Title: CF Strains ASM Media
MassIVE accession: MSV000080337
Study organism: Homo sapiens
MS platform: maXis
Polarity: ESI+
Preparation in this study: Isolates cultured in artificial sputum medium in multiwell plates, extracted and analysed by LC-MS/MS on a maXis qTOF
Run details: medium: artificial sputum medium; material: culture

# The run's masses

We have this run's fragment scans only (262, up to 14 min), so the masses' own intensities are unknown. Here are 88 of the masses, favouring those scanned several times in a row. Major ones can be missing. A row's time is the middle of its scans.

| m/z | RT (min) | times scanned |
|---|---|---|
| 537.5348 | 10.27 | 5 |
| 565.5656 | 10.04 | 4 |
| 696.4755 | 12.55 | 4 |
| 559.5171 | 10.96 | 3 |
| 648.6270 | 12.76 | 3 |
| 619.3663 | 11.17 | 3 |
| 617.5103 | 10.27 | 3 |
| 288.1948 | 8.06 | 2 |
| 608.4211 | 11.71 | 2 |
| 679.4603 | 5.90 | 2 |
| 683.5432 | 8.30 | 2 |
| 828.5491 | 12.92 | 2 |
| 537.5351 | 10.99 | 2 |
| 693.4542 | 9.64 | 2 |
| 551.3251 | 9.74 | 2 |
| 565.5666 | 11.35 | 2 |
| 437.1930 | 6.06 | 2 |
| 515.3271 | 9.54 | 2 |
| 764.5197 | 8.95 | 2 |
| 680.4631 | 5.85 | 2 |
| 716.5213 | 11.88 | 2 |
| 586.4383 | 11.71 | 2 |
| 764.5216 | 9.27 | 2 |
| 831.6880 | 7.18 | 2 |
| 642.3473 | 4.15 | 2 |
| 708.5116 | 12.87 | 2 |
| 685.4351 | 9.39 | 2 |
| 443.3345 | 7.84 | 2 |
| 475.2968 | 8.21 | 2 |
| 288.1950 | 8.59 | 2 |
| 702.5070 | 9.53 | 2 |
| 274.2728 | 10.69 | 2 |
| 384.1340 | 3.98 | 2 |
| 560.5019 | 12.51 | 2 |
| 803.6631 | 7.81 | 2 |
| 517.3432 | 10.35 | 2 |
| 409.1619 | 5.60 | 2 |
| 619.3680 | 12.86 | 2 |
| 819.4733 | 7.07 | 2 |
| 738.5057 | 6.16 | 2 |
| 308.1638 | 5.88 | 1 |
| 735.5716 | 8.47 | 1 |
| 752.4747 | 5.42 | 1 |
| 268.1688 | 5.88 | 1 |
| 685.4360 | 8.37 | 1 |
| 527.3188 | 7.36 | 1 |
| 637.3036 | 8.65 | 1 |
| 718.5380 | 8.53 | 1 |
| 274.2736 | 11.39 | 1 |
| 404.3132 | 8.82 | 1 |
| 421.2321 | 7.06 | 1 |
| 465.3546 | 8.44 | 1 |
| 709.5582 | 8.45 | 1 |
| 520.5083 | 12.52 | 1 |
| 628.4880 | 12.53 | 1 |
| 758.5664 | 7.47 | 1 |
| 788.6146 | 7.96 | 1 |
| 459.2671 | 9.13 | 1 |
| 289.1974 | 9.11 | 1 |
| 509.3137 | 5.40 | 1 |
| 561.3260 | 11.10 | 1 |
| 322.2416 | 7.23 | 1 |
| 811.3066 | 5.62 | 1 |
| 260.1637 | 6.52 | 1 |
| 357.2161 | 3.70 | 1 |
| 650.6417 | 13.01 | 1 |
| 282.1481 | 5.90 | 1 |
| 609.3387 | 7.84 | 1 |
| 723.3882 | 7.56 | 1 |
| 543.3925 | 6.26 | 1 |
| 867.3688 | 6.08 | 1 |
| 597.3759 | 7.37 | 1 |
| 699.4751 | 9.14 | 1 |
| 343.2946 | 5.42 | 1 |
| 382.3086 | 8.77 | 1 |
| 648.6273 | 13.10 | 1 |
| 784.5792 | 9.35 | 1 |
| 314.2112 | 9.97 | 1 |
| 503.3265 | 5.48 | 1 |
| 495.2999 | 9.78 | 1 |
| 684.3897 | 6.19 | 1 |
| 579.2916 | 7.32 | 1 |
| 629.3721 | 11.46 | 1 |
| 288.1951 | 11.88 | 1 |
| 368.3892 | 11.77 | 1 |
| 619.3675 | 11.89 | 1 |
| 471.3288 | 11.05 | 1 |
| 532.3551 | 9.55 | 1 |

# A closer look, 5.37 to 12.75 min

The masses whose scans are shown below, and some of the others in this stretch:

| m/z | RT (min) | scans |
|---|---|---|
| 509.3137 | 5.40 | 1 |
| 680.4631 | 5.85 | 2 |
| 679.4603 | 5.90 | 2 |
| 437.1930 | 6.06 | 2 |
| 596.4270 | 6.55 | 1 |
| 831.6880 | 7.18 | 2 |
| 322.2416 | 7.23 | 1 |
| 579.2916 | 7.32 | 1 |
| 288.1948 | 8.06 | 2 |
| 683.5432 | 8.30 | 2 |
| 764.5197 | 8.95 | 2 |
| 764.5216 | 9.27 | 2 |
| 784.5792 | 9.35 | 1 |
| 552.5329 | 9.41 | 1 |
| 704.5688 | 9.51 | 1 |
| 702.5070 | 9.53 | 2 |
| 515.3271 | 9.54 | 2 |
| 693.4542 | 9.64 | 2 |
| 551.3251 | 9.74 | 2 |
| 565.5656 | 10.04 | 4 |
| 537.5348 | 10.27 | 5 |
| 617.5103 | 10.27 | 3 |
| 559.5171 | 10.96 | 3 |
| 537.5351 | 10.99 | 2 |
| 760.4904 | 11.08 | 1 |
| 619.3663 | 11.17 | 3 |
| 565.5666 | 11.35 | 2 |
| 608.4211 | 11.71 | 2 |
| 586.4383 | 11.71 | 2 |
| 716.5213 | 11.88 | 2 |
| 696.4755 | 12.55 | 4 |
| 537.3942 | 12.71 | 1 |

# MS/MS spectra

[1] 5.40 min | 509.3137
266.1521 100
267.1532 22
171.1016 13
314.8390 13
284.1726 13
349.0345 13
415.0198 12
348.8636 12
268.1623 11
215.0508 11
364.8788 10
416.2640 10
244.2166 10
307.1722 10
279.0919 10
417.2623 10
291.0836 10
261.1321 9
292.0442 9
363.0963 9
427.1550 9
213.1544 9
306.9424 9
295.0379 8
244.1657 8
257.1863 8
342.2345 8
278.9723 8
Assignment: Composition C32H42N2NaO2+; not identified further. Another ion of the same compound would help confirm this.

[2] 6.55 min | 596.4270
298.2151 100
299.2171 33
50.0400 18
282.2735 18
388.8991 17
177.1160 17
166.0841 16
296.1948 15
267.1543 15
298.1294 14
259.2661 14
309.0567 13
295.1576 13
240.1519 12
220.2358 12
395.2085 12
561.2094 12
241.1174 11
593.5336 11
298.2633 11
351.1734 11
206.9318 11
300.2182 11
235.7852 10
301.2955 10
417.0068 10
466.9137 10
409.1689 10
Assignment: Best ion formula, uncertain: C40H55N2O2+. The selected precursor is its M+1 isotope peak.

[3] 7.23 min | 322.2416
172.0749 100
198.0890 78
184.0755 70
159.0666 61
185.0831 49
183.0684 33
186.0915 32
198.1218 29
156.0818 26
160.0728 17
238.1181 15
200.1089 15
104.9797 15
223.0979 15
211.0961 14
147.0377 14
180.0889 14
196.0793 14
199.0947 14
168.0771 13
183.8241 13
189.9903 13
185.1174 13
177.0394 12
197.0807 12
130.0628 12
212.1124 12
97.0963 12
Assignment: Unassigned.

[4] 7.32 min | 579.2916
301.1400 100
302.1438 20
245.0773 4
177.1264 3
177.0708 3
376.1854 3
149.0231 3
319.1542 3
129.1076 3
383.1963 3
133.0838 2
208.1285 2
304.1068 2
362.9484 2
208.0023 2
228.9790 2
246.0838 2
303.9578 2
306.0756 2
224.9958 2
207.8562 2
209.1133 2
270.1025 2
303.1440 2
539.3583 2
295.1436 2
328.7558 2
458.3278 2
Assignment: Composition C32H44NaO8+; not identified further.

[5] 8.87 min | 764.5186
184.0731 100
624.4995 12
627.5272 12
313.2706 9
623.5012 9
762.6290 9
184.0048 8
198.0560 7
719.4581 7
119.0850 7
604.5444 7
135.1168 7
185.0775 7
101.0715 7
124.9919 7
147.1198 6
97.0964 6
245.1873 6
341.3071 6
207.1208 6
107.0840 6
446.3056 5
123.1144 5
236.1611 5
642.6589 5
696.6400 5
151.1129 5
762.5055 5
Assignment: Best ion formula, uncertain: C43H75NO8P+.

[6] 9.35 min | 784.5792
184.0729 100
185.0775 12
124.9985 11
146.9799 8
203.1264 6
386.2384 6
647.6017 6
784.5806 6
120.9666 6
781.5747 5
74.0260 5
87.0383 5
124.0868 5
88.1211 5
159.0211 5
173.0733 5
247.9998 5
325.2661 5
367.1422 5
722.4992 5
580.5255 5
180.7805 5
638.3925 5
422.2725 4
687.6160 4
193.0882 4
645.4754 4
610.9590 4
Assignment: Assigned product ions: 184.0729 C5H15NO4P+, 124.9985 C2H6O4P+. C44H83NO8P+; most likely C44H82NO8P as [M+H]+. No structure assigned.

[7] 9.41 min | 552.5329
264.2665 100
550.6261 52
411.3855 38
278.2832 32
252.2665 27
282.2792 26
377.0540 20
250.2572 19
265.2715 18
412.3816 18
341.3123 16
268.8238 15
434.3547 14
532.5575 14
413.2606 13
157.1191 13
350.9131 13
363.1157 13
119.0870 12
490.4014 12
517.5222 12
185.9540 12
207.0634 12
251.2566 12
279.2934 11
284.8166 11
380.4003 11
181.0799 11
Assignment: Fragment formulas: 411.3855 C26H51O3+, 278.2832 C19H36N+, 264.2665 C18H34N+. Lipid: Cer 35:1;O2 (C35H69NO3, [M+H]+).

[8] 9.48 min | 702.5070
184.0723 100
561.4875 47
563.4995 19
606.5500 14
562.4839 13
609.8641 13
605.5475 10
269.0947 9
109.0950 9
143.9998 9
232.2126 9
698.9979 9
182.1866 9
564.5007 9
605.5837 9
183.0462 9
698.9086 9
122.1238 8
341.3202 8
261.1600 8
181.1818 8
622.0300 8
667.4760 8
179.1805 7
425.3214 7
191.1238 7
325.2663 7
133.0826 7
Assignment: Composition C38H73NO8P+; not identified further.

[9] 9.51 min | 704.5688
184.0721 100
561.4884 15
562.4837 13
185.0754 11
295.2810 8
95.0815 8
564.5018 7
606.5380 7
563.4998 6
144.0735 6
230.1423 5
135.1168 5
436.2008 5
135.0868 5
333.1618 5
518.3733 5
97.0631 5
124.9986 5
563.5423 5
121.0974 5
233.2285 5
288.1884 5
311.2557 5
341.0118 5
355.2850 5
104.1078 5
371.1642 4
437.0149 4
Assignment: Tentatively the lipid SM 33:2;O2 (C38H75N2O6P, [M+NH4]+).

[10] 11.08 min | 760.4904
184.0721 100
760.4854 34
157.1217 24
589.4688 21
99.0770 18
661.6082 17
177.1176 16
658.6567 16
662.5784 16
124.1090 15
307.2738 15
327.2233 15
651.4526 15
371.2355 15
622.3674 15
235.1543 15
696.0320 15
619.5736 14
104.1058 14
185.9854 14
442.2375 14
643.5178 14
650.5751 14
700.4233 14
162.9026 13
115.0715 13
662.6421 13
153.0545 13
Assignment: Best ion formula, uncertain: C43H71NO8P+.

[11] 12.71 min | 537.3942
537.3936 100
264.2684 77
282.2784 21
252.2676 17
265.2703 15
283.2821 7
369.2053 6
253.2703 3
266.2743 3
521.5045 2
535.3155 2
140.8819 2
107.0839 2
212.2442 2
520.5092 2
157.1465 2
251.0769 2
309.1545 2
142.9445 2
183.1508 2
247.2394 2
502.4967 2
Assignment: Formula candidates: C27H57N2O6S+, score 0.11.

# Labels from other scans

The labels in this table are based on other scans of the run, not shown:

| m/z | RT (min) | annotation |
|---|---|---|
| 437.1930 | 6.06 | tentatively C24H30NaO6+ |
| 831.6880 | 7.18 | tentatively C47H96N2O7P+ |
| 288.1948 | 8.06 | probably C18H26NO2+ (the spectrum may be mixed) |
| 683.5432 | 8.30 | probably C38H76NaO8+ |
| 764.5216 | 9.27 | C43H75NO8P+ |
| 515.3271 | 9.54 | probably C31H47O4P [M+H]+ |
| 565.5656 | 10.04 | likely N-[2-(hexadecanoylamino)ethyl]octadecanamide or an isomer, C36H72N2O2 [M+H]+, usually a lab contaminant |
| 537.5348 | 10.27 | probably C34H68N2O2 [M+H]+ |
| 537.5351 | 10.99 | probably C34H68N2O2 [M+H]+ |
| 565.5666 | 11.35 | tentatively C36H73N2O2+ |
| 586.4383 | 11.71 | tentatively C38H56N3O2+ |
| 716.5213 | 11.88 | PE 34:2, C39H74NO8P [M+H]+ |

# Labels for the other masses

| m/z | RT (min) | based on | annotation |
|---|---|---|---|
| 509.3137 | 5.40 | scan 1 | probably C32H42N2NaO2+ |
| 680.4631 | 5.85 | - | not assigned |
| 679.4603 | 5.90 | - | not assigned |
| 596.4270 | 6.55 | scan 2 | perhaps an isotope peak of C40H55N2O2+ |
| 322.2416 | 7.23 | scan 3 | not assigned |
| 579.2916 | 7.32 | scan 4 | C32H44NaO8+ |
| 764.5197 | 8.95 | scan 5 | tentatively C43H75NO8P+ |
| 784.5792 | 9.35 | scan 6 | probably C44H82NO8P [M+H]+ |
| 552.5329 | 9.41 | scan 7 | Cer 35:1;O2, C35H69NO3 [M+H]+ |
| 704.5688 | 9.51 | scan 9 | tentatively SM 33:2;O2, C38H75N2O6P [M+NH4]+ |
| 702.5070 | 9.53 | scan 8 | C38H73NO8P+ |
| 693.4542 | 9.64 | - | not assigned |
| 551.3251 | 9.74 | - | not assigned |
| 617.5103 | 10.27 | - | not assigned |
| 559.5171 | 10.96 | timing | probably [M+Na]+ of the molecule that gives 537.5351 (C34H68N2O2) |
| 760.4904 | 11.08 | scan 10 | tentatively C43H71NO8P+ |
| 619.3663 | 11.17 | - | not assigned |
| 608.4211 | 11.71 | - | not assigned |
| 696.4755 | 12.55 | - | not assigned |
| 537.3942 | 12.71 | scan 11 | not assigned |

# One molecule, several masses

- At 10.99 min, 2 masses probably come from one molecule, C34H68N2O2: 537.5351 [M+H]+ and 559.5171 [M+Na]+.